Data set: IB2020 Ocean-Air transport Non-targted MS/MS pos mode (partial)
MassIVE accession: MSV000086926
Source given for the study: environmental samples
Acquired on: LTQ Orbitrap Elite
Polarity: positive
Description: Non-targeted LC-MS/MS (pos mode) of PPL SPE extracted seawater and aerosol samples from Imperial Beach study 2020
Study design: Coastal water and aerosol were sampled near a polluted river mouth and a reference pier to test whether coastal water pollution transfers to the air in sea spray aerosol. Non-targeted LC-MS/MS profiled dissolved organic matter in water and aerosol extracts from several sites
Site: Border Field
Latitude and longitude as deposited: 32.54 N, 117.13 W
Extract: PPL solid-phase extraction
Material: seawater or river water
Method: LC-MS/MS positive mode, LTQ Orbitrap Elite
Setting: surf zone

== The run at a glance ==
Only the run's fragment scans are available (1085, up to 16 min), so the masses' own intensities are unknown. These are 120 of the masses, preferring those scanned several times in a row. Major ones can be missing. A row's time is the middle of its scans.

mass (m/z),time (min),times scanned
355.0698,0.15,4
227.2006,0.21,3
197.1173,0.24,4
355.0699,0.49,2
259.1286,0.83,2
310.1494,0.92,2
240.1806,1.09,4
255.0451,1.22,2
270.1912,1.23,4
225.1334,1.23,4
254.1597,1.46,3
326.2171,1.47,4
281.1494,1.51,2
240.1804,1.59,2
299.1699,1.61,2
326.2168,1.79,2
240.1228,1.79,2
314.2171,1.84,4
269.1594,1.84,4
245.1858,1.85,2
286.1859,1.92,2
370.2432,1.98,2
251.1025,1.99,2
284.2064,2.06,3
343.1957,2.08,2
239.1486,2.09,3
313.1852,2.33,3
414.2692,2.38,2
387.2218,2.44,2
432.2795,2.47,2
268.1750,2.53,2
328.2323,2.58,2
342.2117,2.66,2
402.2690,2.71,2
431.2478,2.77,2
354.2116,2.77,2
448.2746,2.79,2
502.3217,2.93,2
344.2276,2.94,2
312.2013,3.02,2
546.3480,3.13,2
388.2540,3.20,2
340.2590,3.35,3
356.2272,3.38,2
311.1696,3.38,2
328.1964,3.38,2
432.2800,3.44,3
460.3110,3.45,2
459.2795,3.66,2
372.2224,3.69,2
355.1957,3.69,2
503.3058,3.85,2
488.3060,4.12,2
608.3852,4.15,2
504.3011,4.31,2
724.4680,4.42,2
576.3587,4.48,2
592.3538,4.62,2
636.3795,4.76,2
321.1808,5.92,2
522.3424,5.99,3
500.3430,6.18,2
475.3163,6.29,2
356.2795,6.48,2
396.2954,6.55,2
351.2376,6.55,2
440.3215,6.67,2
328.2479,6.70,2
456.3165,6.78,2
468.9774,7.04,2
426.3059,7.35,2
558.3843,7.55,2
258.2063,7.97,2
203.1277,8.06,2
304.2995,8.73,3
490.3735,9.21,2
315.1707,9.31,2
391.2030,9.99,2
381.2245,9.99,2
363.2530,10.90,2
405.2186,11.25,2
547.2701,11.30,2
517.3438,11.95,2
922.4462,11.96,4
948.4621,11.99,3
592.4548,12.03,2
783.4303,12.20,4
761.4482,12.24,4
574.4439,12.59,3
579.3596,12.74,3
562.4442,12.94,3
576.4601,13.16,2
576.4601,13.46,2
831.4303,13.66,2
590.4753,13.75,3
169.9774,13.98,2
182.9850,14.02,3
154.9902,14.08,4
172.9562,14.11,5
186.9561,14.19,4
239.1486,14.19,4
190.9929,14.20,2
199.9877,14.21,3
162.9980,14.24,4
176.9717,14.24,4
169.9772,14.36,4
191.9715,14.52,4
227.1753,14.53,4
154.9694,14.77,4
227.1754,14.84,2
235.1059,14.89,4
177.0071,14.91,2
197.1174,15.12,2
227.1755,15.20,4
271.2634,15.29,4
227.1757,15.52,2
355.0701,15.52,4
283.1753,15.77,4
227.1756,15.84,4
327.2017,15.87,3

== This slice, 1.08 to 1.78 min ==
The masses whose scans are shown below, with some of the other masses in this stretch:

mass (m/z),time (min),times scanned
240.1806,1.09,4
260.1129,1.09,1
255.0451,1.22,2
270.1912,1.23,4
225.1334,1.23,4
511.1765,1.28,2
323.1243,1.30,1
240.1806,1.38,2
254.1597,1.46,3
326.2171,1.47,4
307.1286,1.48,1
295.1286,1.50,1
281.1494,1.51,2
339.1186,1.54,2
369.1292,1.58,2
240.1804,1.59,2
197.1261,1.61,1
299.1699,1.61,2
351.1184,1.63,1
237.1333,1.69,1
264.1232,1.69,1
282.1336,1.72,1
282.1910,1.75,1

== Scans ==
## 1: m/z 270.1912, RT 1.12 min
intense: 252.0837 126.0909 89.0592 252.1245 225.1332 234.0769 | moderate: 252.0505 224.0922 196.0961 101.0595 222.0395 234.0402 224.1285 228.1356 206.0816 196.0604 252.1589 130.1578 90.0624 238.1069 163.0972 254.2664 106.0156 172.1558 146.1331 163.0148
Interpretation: Losses from the precursor: C2H7N to 225.1332. No formula scored well. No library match.

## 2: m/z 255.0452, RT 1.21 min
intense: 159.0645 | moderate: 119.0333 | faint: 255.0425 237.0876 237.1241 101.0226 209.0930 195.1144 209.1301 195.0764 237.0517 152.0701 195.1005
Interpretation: Small ions: 159.0645 C7H11O4+, 119.0333 C4H7O4+, 101.0226 C4H5O3+. No formula scored well. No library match.

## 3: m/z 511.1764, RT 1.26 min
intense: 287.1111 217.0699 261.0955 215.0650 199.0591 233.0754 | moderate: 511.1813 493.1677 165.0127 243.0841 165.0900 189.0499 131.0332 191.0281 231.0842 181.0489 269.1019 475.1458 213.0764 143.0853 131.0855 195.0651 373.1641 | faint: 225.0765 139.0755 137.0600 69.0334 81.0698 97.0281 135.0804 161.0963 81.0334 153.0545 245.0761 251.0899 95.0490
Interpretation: Small ions: 143.0853 C11H11+, 131.0332 C5H7O4+, 97.0281 C5H5O2+, 95.0490 C6H7O+, 81.0698 C6H9+, 81.0334 C5H5O+, 69.0334 C4H5O+. No formula scored well. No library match.

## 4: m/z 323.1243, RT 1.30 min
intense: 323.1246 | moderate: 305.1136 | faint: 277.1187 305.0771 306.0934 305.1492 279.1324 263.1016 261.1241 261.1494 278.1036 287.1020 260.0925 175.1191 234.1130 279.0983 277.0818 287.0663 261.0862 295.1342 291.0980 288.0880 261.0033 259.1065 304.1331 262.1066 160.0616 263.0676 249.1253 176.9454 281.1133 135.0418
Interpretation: Losses from the precursor: H2O to 305.1136, 2 H2O to 287.1020, CH2O2 to 277.1187, C2H4O2 to 263.1016. No formula scored well. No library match.

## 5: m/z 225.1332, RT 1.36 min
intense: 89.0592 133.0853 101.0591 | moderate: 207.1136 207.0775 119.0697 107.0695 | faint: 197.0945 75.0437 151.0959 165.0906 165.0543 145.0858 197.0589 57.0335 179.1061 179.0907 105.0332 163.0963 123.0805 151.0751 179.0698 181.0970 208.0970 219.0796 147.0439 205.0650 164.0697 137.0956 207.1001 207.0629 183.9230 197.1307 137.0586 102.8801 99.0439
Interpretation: Likely formula C9H20O6 ([M+H]+, ion C9H21O6+). Estimated probability 0.95.
Peak assignments:
57.0335 C3H5O+
75.0437 C3H7O2+ (C6H14O4 lost)
89.0592 C4H9O2+ (C5H12O4 lost)
101.0591 C5H9O2+
105.0332 C7H5O+
107.0695 C4H11O3+ (C5H10O3 lost)
119.0697 C5H11O3+ (C4H10O3 lost)
123.0805 C8H11O+
133.0853 C6H13O3+ (C3H8O3 lost)
145.0858 C7H13O3+
151.0959 C6H15O4+ (C3H6O2 lost)
163.0963 C7H15O4+ (C2H6O2 lost)
179.0907 C7H15O5+ (C2H6O lost)
Structure candidates for C9H20O6 [M+H]+, most likely first:
3-[2-[2-(2-hydroxyethoxy)ethoxy]ethoxy]propane-1,2-diol, OCCOCCOCCOCC(O)CO: 0.10
OCCOCCOCC(O)COCCO: 0.06
something else: 0.84

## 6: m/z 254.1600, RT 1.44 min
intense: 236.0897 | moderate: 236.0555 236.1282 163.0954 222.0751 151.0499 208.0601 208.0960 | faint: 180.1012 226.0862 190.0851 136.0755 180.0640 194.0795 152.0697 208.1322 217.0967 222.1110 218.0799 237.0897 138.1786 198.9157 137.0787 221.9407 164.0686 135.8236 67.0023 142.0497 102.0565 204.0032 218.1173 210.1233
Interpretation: Ion formula C10H24NO6+; adduct and structure open. A better scan would help confirm this.

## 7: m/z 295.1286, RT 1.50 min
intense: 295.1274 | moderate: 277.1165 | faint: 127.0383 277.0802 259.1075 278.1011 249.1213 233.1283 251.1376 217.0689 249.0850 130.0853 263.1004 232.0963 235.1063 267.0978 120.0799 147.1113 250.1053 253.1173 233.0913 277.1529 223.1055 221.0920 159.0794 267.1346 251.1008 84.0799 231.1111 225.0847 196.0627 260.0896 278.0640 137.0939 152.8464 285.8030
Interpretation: Ion formula C14H19N2O5+; adduct and structure open. Estimated probability 0.95.
Peak assignments:
84.0799 C5H10N+
120.0799 C8H10N+ (C6H9NO5 lost)
127.0383 C6H7O3+ (C8H12N2O2 lost)
130.0853 C6H12NO2+ (C8H7NO3 lost)
147.1113 C6H15N2O2+ (C8H4O3 lost)
159.0794 C11H11O+ (C3H8N2O4 lost)
231.1111 C13H15N2O2+ (CH2O2 + H2O lost)
232.0963 C13H14NO3+ (CH5NO2 lost)
233.0913 C12H13N2O3+ (C2H6O2 lost)
233.1283 C13H17N2O2+ (CH2O3 lost)
235.1063 C12H15N2O3+ (C2H4O2 lost)
249.0850 C12H13N2O4+ (C2H6O lost)
249.1213 C13H17N2O3+ (CH2O2 lost)
250.1053 C13H16NO4+ (CH3NO lost)
251.1008 C12H15N2O4+ (C2H4O lost)
251.1376 C13H19N2O3+ (CO2 lost)
253.1173 C12H17N2O4+ (C2H2O lost)
259.1075 C14H15N2O3+ (2 H2O lost)
260.0896 C14H14NO4+ (H2O + NH3 lost)
277.1165 C14H17N2O4+ (H2O lost)
278.1011 C14H16NO5+ (NH3 lost)
295.1274 C14H19N2O5+ (precursor)

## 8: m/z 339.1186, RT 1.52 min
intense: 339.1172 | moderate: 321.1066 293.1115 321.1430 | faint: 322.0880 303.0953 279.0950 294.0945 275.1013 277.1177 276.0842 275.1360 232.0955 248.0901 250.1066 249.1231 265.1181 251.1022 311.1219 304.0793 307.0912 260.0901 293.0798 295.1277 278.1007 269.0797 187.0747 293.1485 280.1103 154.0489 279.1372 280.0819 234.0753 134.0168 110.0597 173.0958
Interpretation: Likely formula C15H18N2O7 ([M+H]+, ion C15H19N2O7+). A better scan would help confirm this. Estimated probability 0.83.
Peak assignments:
110.0597 C6H8NO+
154.0489 C7H8NO3+ (C8H11NO4 lost)
187.0747 C12H11O2+ (C3H8N2O5 lost)
232.0955 C13H14NO3+ (C2H5NO4 lost)
234.0753 C12H12NO4+ (C3H7NO3 lost)
248.0901 C13H14NO4+ (C2H5NO3 lost)
249.1231 C13H17N2O3+ (C2H2O4 lost)
250.1066 C13H16NO4+ (C2H3NO3 lost)
251.1022 C12H15N2O4+ (C3H4O3 lost)
260.0901 C14H14NO4+ (CH5NO3 lost)
275.1013 C14H15N2O4+ (CH2O2 + H2O lost)
277.1177 C14H17N2O4+ (CH2O3 lost)
278.1007 C14H16NO5+ (CH3NO2 lost)
293.1115 C14H17N2O5+ (CH2O2 lost)
295.1277 C14H19N2O5+ (CO2 lost)
303.0953 C15H15N2O5+ (2 H2O lost)
304.0793 C15H14NO6+ (H2O + NH3 lost)
307.0912 C14H15N2O6+ (CH4O lost)
311.1219 C14H19N2O6+ (CO lost)
321.1066 C15H17N2O6+ (H2O lost)
339.1172 C15H19N2O7+ (precursor)

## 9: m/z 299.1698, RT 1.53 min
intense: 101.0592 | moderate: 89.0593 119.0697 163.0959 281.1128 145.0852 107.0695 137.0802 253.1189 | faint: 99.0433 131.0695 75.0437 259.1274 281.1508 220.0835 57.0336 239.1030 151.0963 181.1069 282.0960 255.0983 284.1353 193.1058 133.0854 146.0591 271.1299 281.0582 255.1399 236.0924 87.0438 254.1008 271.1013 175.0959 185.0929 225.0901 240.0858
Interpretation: Small ions: 163.0959 C7H15O4+, 137.0802 C5H13O4+, 133.0854 C6H13O3+, 119.0697 C5H11O3+, 107.0695 C4H11O3+, 99.0433 C5H7O2+, 89.0593 C4H9O2+, 87.0438 C4H7O2+, 75.0437 C3H7O2+, 57.0336 C3H5O+. Candidate ion formulas, none certain: C12H27O8+ 0.43. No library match.

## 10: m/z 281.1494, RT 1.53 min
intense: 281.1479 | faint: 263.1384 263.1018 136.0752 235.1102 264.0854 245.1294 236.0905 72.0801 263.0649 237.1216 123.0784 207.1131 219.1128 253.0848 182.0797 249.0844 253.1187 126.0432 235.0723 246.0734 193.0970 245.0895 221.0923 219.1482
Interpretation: Ion formula C14H21N2O4+; adduct and structure open. A better scan would help confirm this. Estimated probability 0.93.
Peak assignments:
72.0801 C4H10N+
136.0752 C8H10NO+ (C6H11NO3 lost)
182.0797 C9H12NO3+ (C5H9NO lost)
193.0970 C10H13N2O2+ (C4H8O2 lost)
219.1128 C12H15N2O2+ (C2H6O2 lost)
219.1482 C13H19N2O+ (CH2O3 lost)
236.0905 C12H14NO4+ (C2H7N lost)
237.1216 C12H17N2O3+ (C2H4O lost)
263.1384 C14H19N2O3+ (H2O lost)
281.1479 C14H21N2O4+ (precursor)

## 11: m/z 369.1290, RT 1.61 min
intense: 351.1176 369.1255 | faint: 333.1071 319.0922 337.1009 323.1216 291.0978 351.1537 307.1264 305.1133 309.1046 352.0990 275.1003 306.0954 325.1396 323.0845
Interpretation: Likely formula C16H20N2O8 ([M+H]+, ion C16H21N2O8+). Estimated probability 0.85.
Peak assignments:
323.1216 C15H19N2O6+ (CH2O2 lost)
333.1071 C16H17N2O6+ (2 H2O lost)
337.1009 C15H17N2O7+ (CH4O lost)
351.1176 C16H19N2O7+ (H2O lost)
369.1255 C16H21N2O8+ (precursor)

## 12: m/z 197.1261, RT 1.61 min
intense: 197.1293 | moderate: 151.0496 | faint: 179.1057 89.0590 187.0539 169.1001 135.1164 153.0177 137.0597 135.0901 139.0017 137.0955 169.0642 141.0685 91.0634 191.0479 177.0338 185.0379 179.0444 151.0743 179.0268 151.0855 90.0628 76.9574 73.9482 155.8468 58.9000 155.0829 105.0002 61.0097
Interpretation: Small ions: 151.0855 C8H11N2O+, 137.0955 C9H13O+, 89.0590 C4H9O2+. No formula scored well. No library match.

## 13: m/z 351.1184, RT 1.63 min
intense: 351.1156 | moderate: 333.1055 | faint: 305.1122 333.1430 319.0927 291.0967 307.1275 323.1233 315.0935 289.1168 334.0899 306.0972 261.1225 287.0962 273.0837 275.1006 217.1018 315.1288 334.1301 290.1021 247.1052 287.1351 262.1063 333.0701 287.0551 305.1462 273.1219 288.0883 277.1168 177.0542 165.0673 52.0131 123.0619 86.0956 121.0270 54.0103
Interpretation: Appears at about the same time as scan 11, and the two masses fit one molecule, C16H20N2O8, as [M+H]+ there and [M+H-H2O]+ here. So this ion is probably C16H19N2O7+.

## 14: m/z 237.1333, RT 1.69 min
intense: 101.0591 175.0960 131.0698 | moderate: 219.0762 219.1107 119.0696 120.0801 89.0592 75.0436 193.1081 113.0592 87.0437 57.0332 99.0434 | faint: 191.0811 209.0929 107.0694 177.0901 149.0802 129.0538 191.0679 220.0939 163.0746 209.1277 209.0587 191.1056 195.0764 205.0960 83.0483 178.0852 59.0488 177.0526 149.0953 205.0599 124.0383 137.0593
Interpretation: Small ions: 149.0802 C6H13O4+, 131.0698 C6H11O3+, 124.0383 C6H6NO2+, 120.0801 C8H10N+, 119.0696 C5H11O3+, 107.0694 C4H11O3+, 101.0591 C5H9O2+, 89.0592 C4H9O2+, 87.0437 C4H7O2+, 75.0436 C3H7O2+, 59.0488 C3H7O+, 57.0332 C3H5O+. Candidate ion formulas, none certain: C10H21O6+ 0.40. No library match.

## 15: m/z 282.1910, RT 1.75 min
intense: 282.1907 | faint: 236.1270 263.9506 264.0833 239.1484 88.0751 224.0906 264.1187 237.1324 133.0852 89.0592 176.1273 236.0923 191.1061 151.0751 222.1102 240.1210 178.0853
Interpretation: Likely formula C12H27NO6 ([M+H]+, ion C12H28NO6+).

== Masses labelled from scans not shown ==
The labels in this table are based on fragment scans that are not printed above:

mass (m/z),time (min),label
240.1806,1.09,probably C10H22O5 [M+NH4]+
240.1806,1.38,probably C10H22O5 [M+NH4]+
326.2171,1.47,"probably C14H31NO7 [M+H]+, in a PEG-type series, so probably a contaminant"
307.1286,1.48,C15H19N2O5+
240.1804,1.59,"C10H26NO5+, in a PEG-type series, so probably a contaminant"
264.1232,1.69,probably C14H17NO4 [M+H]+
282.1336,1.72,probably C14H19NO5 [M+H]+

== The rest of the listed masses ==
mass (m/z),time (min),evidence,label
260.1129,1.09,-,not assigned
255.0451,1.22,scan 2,not assigned
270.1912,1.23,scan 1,not assigned
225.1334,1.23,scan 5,probably C9H20O6 [M+H]+
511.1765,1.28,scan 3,not assigned
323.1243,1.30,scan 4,not assigned
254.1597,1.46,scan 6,probably C10H24NO6+
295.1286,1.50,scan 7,C14H19N2O5+
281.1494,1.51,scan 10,probably C14H21N2O4+
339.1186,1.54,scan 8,probably C15H18N2O7 [M+H]+
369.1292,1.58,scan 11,probably C16H20N2O8 [M+H]+
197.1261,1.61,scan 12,not assigned
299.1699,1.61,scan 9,not assigned
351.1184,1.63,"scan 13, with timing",probably [M+H-H2O]+ of the molecule that gives 369.1292 (C16H20N2O8)
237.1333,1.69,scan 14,not assigned
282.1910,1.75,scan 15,"probably C12H27NO6 [M+H]+, in a PEG-type series, so probably a contaminant"

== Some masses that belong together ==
- At 1.58 min, 2 masses probably come from one molecule, C16H20N2O8: 369.1292 [M+H]+ and 351.1184 [M+H-H2O]+.